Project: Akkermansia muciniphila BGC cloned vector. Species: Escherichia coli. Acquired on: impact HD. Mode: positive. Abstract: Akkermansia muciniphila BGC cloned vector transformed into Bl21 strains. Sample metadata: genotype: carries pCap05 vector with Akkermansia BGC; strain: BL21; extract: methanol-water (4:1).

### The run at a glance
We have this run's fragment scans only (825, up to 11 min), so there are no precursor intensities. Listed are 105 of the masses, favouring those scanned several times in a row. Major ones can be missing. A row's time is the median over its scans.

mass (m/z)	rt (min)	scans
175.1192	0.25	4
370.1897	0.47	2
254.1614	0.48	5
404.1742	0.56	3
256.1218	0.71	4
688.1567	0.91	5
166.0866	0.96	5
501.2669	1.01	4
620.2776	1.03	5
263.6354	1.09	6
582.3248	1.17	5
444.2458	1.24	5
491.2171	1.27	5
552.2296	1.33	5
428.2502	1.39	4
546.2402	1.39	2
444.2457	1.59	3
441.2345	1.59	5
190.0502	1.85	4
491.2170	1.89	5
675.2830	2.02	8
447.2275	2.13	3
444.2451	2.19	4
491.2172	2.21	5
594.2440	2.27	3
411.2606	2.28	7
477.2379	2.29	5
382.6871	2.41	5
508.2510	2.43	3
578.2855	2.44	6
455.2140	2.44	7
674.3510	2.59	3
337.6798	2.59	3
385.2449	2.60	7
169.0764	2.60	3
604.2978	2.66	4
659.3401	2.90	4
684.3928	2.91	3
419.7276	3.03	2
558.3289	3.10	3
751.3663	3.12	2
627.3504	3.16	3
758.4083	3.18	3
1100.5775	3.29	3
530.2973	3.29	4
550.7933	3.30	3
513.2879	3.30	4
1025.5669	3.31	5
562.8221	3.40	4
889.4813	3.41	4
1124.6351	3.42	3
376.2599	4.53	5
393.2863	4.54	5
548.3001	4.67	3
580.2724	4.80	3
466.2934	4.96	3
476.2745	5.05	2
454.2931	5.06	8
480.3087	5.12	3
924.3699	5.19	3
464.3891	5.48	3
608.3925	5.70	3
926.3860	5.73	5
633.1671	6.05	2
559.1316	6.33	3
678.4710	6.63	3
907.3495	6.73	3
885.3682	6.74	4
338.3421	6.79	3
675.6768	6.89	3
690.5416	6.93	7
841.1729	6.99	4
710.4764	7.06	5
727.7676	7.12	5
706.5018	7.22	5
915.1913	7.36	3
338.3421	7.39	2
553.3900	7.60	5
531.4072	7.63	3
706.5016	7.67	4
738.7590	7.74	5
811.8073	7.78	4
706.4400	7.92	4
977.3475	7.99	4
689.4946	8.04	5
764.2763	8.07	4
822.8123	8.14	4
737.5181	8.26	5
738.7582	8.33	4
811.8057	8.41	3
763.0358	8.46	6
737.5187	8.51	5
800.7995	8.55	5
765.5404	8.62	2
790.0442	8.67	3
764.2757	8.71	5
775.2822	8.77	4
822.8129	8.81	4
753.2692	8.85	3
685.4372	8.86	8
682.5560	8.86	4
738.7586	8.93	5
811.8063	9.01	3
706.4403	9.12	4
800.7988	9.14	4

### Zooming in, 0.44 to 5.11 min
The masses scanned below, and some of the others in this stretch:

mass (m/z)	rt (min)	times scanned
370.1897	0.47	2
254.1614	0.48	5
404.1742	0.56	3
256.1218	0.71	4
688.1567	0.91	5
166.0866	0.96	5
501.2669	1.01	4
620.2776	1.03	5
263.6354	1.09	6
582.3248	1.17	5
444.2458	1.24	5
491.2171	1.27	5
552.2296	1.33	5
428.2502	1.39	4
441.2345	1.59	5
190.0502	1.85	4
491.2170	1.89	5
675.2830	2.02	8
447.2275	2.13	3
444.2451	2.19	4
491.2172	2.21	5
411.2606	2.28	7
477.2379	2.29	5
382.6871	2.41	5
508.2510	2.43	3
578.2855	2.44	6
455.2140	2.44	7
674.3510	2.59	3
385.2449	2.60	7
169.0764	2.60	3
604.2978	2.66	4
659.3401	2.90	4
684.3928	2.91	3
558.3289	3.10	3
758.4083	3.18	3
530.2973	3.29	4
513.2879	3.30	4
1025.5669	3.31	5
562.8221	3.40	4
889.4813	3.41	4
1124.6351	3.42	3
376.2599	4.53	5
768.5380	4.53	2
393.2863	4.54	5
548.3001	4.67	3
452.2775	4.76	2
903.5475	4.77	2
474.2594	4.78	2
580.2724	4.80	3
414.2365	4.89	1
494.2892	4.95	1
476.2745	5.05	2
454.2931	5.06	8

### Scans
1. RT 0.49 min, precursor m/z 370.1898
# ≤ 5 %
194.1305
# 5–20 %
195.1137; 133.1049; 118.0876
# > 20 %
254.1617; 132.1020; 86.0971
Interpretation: Tentative formulas, best first: C15H32NO7S+, score 0.16. Fragments with one fitting formula: 86.0971 C5H12N+. Commonly read as 86.0971 (leucine or isoleucine immonium), though other structures fit.

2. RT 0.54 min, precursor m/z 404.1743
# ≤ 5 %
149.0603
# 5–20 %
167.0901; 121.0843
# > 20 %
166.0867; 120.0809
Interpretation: Tentative formulas, best first: C20H27N3O4P+, score 0.15. Fragments with one fitting formula: 120.0809 C8H10N+. Commonly read as 120.0809 (phenylalanine immonium), though other structures fit.

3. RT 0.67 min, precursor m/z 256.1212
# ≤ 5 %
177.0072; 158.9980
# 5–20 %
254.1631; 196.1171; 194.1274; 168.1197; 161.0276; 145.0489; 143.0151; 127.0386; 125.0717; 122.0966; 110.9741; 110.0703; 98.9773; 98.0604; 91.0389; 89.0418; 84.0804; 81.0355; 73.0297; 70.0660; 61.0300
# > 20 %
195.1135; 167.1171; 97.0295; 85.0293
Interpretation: Ion formula C9H22NO5S+; adduct and structure open.

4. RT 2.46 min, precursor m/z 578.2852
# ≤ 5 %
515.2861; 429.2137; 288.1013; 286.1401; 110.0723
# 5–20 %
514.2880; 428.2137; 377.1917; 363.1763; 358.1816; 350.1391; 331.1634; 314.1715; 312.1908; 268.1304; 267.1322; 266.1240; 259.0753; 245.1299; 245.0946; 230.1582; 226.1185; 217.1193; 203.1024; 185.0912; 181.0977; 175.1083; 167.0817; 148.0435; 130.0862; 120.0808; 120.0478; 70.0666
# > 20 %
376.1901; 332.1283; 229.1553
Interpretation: Ion C24H44N5O9S+, likely [M+H]+ of C24H43N5O9S; structure open. Estimated probability 0.80.
Annotated peaks: m/z 514.2880 C23H40N5O8+ (CH4OS lost) | m/z 376.1901 C16H30N3O5S+ | m/z 363.1763 C15H27N2O8+ | m/z 350.1391 C13H24N3O6S+ | m/z 332.1283 C13H22N3O5S+ | m/z 314.1715 C14H24N3O5+ | m/z 286.1401 C12H20N3O5+ | m/z 268.1304 C12H18N3O4+ | m/z 266.1240 C10H20NO7+ | m/z 245.1299 C14H17N2O2+ | m/z 229.1553 C11H21N2O3+ | m/z 226.1185 C10H16N3O3+ | m/z 217.1193 C9H17N2O4+ | m/z 203.1024 C8H15N2O4+ | m/z 185.0912 C6H11N5O2+• | m/z 181.0977 C9H13N2O2+ | m/z 175.1083 C7H15N2O3+ | m/z 167.0817 C8H11N2O2+ | m/z 148.0435 C5H10NO2S+ | m/z 130.0862 C6H12NO2+ | m/z 120.0808 C8H10N+ | m/z 120.0478 C4H10NOS+ | m/z 110.0723 C5H8N3+
Possible structures for C24H43N5O9S [M+H]+ (probability): 7% CC(C)CC(NC(=O)C1CCCN1C(=O)C(CCS(C)=O)NC(=O)C(NC(=O)C(N)C(C)O)C(C)O)C(=O)O (in silico) | 3% CCC(C)C(NC(=O)C1CCCN1C(=O)C(CCS(C)=O)NC(=O)C(NC(=O)C(N)C(C)O)C(C)O)C(=O)O (in silico) | 90% other

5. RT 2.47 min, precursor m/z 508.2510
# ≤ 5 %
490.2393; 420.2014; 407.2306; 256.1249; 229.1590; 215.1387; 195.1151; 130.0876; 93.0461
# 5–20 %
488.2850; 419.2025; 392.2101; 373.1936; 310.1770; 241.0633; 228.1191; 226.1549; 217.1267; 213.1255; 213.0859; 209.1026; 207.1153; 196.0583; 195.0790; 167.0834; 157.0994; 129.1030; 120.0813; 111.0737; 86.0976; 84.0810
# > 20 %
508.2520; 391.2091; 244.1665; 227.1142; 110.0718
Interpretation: Ion C22H34N7O7+, likely [M+H]+ of C22H33N7O7; structure open. Estimated probability 0.89. Likely class: Polypeptides. This scan alone may not settle the call.
Annotated peaks: m/z 508.2520 C22H34N7O7+ precursor | m/z 420.2014 C18H26N7O5+ (C4H8O2 lost) | m/z 407.2306 C20H31N4O5+ | m/z 391.2091 C18H27N6O4+ | m/z 310.1770 C15H24N3O4+ | m/z 256.1249 C6H18N5O6+ | m/z 244.1665 C11H22N3O3+ | m/z 229.1590 C16H21O+ | m/z 226.1549 C11H20N3O2+ | m/z 209.1026 C8H17O6+ | m/z 130.0876 C6H12NO2+ | m/z 129.1030 C6H13N2O+ | m/z 120.0813 C8H10N+ | m/z 110.0718 C5H8N3+ | m/z 86.0976 C5H12N+ | m/z 84.0810 C5H10N+
Possible structures for C22H33N7O7 [M+H]+ (probability): 17% CCC(C)C(NC(=O)CNC(=O)C1CCC(=O)N1)C(=O)NC(Cc1cnc[nH]1)C(=O)NC(C)C(=O)O (in silico) | 83% other

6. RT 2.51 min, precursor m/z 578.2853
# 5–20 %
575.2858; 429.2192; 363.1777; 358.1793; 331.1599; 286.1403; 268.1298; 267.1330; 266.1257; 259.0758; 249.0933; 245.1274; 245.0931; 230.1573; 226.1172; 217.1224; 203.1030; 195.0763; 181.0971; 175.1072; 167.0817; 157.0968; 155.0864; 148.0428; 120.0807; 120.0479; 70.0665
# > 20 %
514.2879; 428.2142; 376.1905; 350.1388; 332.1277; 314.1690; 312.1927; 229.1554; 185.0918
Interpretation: Ion C24H44N5O9S+, likely [M+H]+ of C24H43N5O9S; structure open. Estimated probability 0.80.
Annotated peaks: m/z 514.2879 C23H40N5O8+ (CH4OS lost) | m/z 376.1905 C16H30N3O5S+ | m/z 363.1777 C15H27N2O8+ | m/z 358.1793 C16H28N3O4S+ | m/z 350.1388 C13H24N3O6S+ | m/z 332.1277 C13H22N3O5S+ | m/z 312.1927 C15H26N3O4+ | m/z 286.1403 C12H20N3O5+ | m/z 268.1298 C12H18N3O4+ | m/z 266.1257 C11H16N5O3+ | m/z 229.1554 C11H21N2O3+ | m/z 217.1224 C14H17O2+ | m/z 203.1030 C8H15N2O4+ | m/z 195.0763 C9H11N2O3+ | m/z 185.0918 C8H13N2O3+ | m/z 181.0971 C9H13N2O2+ | m/z 167.0817 C8H11N2O2+ | m/z 157.0968 C7H13N2O2+ | m/z 155.0864 C12H11+ | m/z 148.0428 C5H10NO2S+ | m/z 120.0807 C8H10N+ | m/z 120.0479 C4H10NOS+
Possible structures for C24H43N5O9S [M+H]+ (probability): 7% CC(C)CC(NC(=O)C1CCCN1C(=O)C(CCS(C)=O)NC(=O)C(NC(=O)C(N)C(C)O)C(C)O)C(=O)O (in silico) | 3% CCC(C)C(NC(=O)C1CCCN1C(=O)C(CCS(C)=O)NC(=O)C(NC(=O)C(N)C(C)O)C(C)O)C(=O)O (in silico) | 90% other

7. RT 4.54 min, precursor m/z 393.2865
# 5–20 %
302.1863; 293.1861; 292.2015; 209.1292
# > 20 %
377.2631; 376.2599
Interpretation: [M+NH4]+ of C21H33N3O3; best candidate, uncertain: CC(C)(C)C(=O)Nc1cc(NC(=O)C(C)(C)C)cc(NC(=O)C(C)(C)C)c1. Estimated probability 0.67.
Annotated peaks: m/z 376.2599 C21H34N3O3+ (NH3 lost) | m/z 293.1861 C16H25N2O3+ | m/z 209.1292 C11H17N2O2+
Possible structures for C21H33N3O3 [M+NH4]+ (probability): 67% CC(C)(C)C(=O)Nc1cc(NC(=O)C(C)(C)C)cc(NC(=O)C(C)(C)C)c1 | 5% N-[3,5-bis(2-methylbutanoylamino)phenyl]-2-methylbutanamide, CCC(C)C(=O)Nc1cc(NC(=O)C(C)CC)cc(NC(=O)C(C)CC)c1 | 28% other

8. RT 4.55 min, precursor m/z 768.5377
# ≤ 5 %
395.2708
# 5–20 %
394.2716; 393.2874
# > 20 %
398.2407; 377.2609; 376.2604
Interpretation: Elutes with scan 7, and together they fit one molecule, C21H33N3O3, as [M+NH4]+ there and [2M+NH4]+ here. [2M+NH4]+ of C21H33N3O3; best candidate, uncertain: CC(C)(C)C(=O)Nc1cc(NC(=O)C(C)(C)C)cc(NC(=O)C(C)(C)C)c1. This ion alone may not settle the call. Estimated probability 0.58.
Annotated peaks: m/z 398.2407 C18H32N5O5+ | m/z 395.2708 C25H35N2O2+ | m/z 393.2874 C21H37N4O3+ | m/z 376.2604 C21H34N3O3+

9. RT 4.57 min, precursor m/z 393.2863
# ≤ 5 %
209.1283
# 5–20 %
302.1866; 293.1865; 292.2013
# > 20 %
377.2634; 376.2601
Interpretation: [M+NH4]+ of C21H33N3O3; best candidate, uncertain: CC(C)(C)C(=O)Nc1cc(NC(=O)C(C)(C)C)cc(NC(=O)C(C)(C)C)c1. Estimated probability 0.67. Likely class: Benzene and substituted derivatives.
Annotated peaks: m/z 376.2601 C21H34N3O3+ (NH3 lost) | m/z 293.1865 C16H25N2O3+ | m/z 209.1283 C11H17N2O2+
Possible structures for C21H33N3O3 [M+NH4]+ (probability): 67% CC(C)(C)C(=O)Nc1cc(NC(=O)C(C)(C)C)cc(NC(=O)C(C)(C)C)c1 | 5% N-[3,5-bis(2-methylbutanoylamino)phenyl]-2-methylbutanamide, CCC(C)C(=O)Nc1cc(NC(=O)C(C)CC)cc(NC(=O)C(C)CC)c1 | 28% other

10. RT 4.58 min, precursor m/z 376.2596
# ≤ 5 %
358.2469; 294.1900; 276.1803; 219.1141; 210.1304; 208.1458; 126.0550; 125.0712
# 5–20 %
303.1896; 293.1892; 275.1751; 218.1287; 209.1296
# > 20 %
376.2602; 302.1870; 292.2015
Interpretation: Elutes with scan 7, and together they fit one molecule, C21H33N3O3, as [M+NH4]+ there and [M+H]+ here. [M+H]+ of C21H33N3O3, probably CC(C)(C)C(=O)Nc1cc(NC(=O)C(C)(C)C)cc(NC(=O)C(C)(C)C)c1. Estimated probability 0.71. Likely class: Benzene and substituted derivatives.
Annotated peaks: m/z 376.2602 C21H34N3O3+ precursor | m/z 302.1870 C17H24N3O2+ (C4H10O lost) | m/z 293.1892 C19H23N3+• | m/z 275.1751 C16H23N2O2+ (piece *c1cc(NC(=O)C(C)(C)C)cc(NC(=O)C(C)(C)C)c1) | m/z 219.1141 C12H15N2O2+ | m/z 218.1287 C12H16N3O+ | m/z 209.1296 C11H17N2O2+ | m/z 208.1458 C11H18N3O+ | m/z 126.0550 C6H8NO2+ | m/z 125.0712 C6H9N2O+
Possible structures for C21H33N3O3 [M+H]+ (probability): 71% CC(C)(C)C(=O)Nc1cc(NC(=O)C(C)(C)C)cc(NC(=O)C(C)(C)C)c1 | 29% other

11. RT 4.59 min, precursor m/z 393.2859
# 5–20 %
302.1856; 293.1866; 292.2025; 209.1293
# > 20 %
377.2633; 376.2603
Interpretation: Comes out with scan 10, and the two masses fit one molecule, C21H33N3O3, as [M+H]+ there and [M+NH4]+ here. [M+NH4]+ of C21H33N3O3; best candidate, uncertain: CC(C)(C)C(=O)Nc1cc(NC(=O)C(C)(C)C)cc(NC(=O)C(C)(C)C)c1. Estimated probability 0.67.
Annotated peaks: m/z 376.2603 C21H34N3O3+ (NH3 lost) | m/z 293.1866 C16H25N2O3+ | m/z 292.2025 C16H26N3O2+ | m/z 209.1293 C11H17N2O2+
Possible structures for C21H33N3O3 [M+NH4]+ (probability): 67% CC(C)(C)C(=O)Nc1cc(NC(=O)C(C)(C)C)cc(NC(=O)C(C)(C)C)c1 | 5% N-[3,5-bis(2-methylbutanoylamino)phenyl]-2-methylbutanamide, CCC(C)C(=O)Nc1cc(NC(=O)C(C)CC)cc(NC(=O)C(C)CC)c1 | 28% other

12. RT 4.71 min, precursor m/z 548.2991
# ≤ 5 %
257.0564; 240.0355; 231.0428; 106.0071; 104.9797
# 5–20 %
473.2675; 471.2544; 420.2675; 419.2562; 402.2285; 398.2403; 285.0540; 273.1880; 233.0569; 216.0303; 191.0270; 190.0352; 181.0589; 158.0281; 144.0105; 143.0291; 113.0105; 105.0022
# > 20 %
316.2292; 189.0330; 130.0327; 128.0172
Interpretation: Ion C25H46N3O8S+, likely [M+H]+ of C25H45N3O8S; structure open. This scan alone may not settle the call. Estimated probability 0.89.
Annotated peaks: m/z 473.2675 C23H41N2O6S+ (C2H5NO2 lost) | m/z 471.2544 C23H39N2O6S+ (C2H7NO2 lost) | m/z 420.2675 C23H38N3O2S+ | m/z 419.2562 C23H35N2O5+ | m/z 316.2292 C20H30NO2+ | m/z 257.0564 C13H9N2O4+ | m/z 233.0569 C11H9N2O4+ | m/z 216.0303 C11H6NO4+ | m/z 191.0270 C9H7N2OS+ | m/z 189.0330 C6H9N2O3S+ | m/z 158.0281 C6H8NO2S+ | m/z 130.0327 C5H8NOS+ | m/z 128.0172 C5H6NOS+
Possible structures for C25H45N3O8S [M+H]+ (probability): 16% CCCCCCCCCCCCOC(=O)CCSCC(NC(=O)CCC(N)C(=O)O)C(=O)NCC(=O)O (in silico) | 84% other

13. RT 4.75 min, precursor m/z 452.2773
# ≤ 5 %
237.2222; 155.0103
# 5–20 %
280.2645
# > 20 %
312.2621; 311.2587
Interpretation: Fragments are those of a lysophosphatidylethanolamine. Mass fits LPE 16:1, C21H42NO7P, as [M+H]+.
Annotated peaks: m/z 311.2587 C19H35O3+ | m/z 280.2645 C18H34NO+ | m/z 237.2222 C16H29O+ | m/z 155.0103 C3H8O5P+

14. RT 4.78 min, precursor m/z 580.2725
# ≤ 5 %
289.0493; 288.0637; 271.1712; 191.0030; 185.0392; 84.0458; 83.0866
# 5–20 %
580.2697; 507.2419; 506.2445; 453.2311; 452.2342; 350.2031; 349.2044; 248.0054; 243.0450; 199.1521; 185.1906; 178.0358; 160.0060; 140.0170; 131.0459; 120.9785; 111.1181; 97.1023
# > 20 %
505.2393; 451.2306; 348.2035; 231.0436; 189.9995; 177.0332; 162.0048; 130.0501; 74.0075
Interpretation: Ion C25H46N3O8S2+, likely [M+H]+ of C25H45N3O8S2; structure open. Estimated probability 0.90.
Annotated peaks: m/z 580.2697 C25H46N3O8S2+ precursor | m/z 453.2311 C24H37O6S+ | m/z 451.2306 C20H39N2O5S2+ | m/z 288.0637 C14H14N3S2+ | m/z 271.1712 C18H23O2+ | m/z 248.0054 C8H10NO4S2+ | m/z 231.0436 C8H11N2O4S+ | m/z 199.1521 C12H23S+ | m/z 185.1906 C12H25O+ | m/z 162.0048 C5H8NOS2+ | m/z 160.0060 C5H6NO3S+ | m/z 140.0170 C6H6NOS+ | m/z 131.0459 C4H7N2O3+ | m/z 130.0501 C5H8NO3+ | m/z 120.9785 C3H5OS2+ | m/z 111.1181 C8H15+ | m/z 97.1023 C7H13+ | m/z 83.0866 C6H11+

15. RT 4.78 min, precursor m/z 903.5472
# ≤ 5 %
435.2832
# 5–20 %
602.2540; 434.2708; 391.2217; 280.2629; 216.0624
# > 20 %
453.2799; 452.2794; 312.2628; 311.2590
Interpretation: Appears at about the same time as scan 13, and together they fit one molecule, C21H42NO7P, as [M+H]+ there and [2M+H]+ here. So this ion is probably C42H85N2O14P2+.
Annotated peaks: m/z 434.2708 C28H36NO3+ | m/z 391.2217 C14H36N2O8P+ | m/z 311.2590 C19H35O3+

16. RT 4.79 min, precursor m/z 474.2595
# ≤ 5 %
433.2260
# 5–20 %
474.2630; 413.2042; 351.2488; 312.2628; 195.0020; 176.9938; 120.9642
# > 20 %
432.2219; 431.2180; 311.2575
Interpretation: Appears at about the same time as scan 13, and together they fit one molecule, C21H42NO7P, as [M+H]+ there and [M+Na]+ here. A weak lead: LPE 16:1, C21H42NO7P, [M+Na]+. This ion alone may not settle the call. Estimated probability 0.53.
Annotated peaks: m/z 474.2630 C21H42NNaO7P+ precursor | m/z 431.2180 C19H37NaO7P+ (C2H5N lost) | m/z 311.2575 C17H36NaO3+ | m/z 176.9938 C3H7NaO5P+

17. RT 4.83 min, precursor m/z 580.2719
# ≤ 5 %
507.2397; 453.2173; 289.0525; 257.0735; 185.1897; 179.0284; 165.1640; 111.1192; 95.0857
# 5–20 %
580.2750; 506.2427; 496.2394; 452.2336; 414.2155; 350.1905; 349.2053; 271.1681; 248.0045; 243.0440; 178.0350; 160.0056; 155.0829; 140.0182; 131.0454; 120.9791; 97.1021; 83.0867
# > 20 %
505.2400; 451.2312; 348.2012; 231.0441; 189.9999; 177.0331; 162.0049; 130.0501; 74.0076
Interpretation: Ion C25H46N3O8S2+, likely [M+H]+ of C25H45N3O8S2; structure open. Estimated probability 0.90.
Annotated peaks: m/z 580.2750 C25H46N3O8S2+ precursor | m/z 505.2400 C23H41N2O6S2+ (C2H5NO2 lost) | m/z 451.2312 C20H39N2O5S2+ | m/z 350.1905 C18H28N3O2S+ | m/z 348.2012 C20H30NO2S+ | m/z 189.9999 C6H8NO2S2+ | m/z 185.1897 C12H25O+ | m/z 179.0284 C8H7N2OS+ | m/z 165.1640 C12H21+ | m/z 162.0049 C5H8NOS2+ | m/z 155.0829 C7H11N2O2+ | m/z 131.0454 C4H7N2O3+ | m/z 130.0501 C5H8NO3+ | m/z 97.1021 C7H13+ | m/z 95.0857 C7H11+ | m/z 83.0867 C6H11+

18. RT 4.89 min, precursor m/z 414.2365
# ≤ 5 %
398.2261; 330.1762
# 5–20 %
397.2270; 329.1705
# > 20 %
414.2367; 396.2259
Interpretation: Tentative formulas, best first: C24H30F2N3O+, score 0.91. If right, neutral C24H29F2N3O, [M+H]+. Neutral losses: H2O to 396.2259.

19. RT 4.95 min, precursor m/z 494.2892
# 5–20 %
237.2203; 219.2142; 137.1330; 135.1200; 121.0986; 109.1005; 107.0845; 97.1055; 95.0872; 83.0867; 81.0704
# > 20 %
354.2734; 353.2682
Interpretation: Fragments with one fitting formula: 137.1330 C10H17+, 81.0704 C6H9+.

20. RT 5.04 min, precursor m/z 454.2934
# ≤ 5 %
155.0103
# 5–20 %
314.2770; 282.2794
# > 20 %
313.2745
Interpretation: Level 3: LPE 16:0 | C21H44NO7P | [M+H]+. Branching and the place of the chain on the backbone are not determined.
Annotated peaks: m/z 313.2745 C19H37O3+ | m/z 282.2794 C18H36NO+ | m/z 155.0103 C3H8O5P+

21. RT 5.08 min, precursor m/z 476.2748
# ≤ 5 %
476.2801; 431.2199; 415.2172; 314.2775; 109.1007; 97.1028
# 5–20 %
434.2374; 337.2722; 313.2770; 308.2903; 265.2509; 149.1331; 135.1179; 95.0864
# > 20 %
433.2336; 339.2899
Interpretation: Appears at about the same time as scan 20, and the two masses fit one molecule, C21H44NO7P, as [M+H]+ there and [M+Na]+ here. So this ion is probably C21H44NNaO7P+.

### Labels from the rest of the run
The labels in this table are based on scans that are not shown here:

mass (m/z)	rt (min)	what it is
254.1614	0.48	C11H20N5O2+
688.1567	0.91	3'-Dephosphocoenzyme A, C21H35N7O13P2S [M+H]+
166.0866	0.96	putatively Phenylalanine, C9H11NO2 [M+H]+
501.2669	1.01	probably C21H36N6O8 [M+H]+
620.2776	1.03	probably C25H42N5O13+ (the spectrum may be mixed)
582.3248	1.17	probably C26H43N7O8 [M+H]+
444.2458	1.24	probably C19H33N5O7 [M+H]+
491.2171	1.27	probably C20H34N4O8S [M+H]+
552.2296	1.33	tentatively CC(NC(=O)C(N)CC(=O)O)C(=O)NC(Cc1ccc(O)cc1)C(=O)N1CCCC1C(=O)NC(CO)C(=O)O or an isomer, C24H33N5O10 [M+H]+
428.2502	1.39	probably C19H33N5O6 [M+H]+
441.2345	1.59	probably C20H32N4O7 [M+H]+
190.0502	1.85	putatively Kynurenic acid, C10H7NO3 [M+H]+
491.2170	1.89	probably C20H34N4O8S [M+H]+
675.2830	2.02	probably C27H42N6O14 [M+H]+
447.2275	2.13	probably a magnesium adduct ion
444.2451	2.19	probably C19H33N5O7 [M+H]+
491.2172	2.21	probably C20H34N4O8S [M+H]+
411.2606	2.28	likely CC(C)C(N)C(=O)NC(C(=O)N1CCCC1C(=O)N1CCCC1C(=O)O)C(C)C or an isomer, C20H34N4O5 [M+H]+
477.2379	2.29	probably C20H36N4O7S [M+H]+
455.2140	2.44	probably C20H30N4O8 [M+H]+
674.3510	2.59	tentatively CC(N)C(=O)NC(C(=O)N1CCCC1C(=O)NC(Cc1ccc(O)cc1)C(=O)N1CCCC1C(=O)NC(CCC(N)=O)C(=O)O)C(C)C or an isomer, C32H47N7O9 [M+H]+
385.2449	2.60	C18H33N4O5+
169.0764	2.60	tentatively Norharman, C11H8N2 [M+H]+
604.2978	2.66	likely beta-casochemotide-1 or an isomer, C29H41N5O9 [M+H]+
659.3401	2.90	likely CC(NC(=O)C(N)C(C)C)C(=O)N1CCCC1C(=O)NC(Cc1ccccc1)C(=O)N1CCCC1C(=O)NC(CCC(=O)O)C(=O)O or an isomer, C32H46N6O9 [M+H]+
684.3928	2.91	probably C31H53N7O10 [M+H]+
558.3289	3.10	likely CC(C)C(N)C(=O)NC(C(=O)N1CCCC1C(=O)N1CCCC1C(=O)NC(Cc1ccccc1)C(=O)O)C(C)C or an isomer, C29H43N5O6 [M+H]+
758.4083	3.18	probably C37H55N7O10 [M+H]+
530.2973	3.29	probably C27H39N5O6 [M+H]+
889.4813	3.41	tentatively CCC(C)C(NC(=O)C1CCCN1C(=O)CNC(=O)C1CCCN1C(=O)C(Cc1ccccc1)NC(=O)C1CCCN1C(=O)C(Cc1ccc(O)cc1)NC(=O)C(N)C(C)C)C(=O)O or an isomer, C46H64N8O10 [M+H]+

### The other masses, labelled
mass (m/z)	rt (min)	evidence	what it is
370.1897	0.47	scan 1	no label
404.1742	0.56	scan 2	no label
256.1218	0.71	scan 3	probably C9H22NO5S+
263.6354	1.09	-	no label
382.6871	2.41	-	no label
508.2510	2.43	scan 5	probably C22H33N7O7 [M+H]+
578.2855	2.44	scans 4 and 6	probably C24H43N5O9S [M+H]+
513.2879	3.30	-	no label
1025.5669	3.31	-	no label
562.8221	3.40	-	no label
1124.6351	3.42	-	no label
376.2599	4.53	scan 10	likely CC(C)(C)C(=O)Nc1cc(NC(=O)C(C)(C)C)cc(NC(=O)C(C)(C)C)c1, C21H33N3O3 [M+H]+, usually a lab contaminant
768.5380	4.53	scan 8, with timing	probably [2M+NH4]+ of the molecule that gives 376.2599 (C21H33N3O3), usually a lab contaminant
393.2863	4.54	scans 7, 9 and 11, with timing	probably [M+NH4]+ of the molecule that gives 376.2599 (C21H33N3O3), usually a lab contaminant
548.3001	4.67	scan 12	probably C25H45N3O8S [M+H]+
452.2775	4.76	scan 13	LPE 16:1, C21H42NO7P [M+H]+
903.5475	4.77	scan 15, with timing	probably [2M+H]+ of the molecule that gives 452.2775 (LPE 16:1)
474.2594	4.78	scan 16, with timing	probably [M+Na]+ of the molecule that gives 452.2775 (LPE 16:1)
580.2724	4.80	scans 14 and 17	probably C25H45N3O8S2 [M+H]+
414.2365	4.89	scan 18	no label
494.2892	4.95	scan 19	no label
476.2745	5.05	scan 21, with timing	probably [M+Na]+ of the molecule that gives 454.2931 (LPE 16:0)
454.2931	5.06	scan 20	LPE 16:0, C21H44NO7P [M+H]+

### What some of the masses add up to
- At 4.53 min, 3 masses probably come from one molecule, likely CC(C)(C)C(=O)Nc1cc(NC(=O)C(C)(C)C)cc(NC(=O)C(C)(C)C)c1 (C21H33N3O3), usually a lab contaminant: 376.2599 [M+H]+, 393.2863 [M+NH4]+ and 768.5380 [2M+NH4]+.
- At 4.76 min, 3 masses probably come from one molecule, LPE 16:1 (C21H42NO7P): 452.2775 [M+H]+, 474.2594 [M+Na]+ and 903.5475 [2M+H]+.
- At 5.06 min, 2 masses probably come from one molecule, LPE 16:0 (C21H44NO7P): 454.2931 [M+H]+ and 476.2745 [M+Na]+.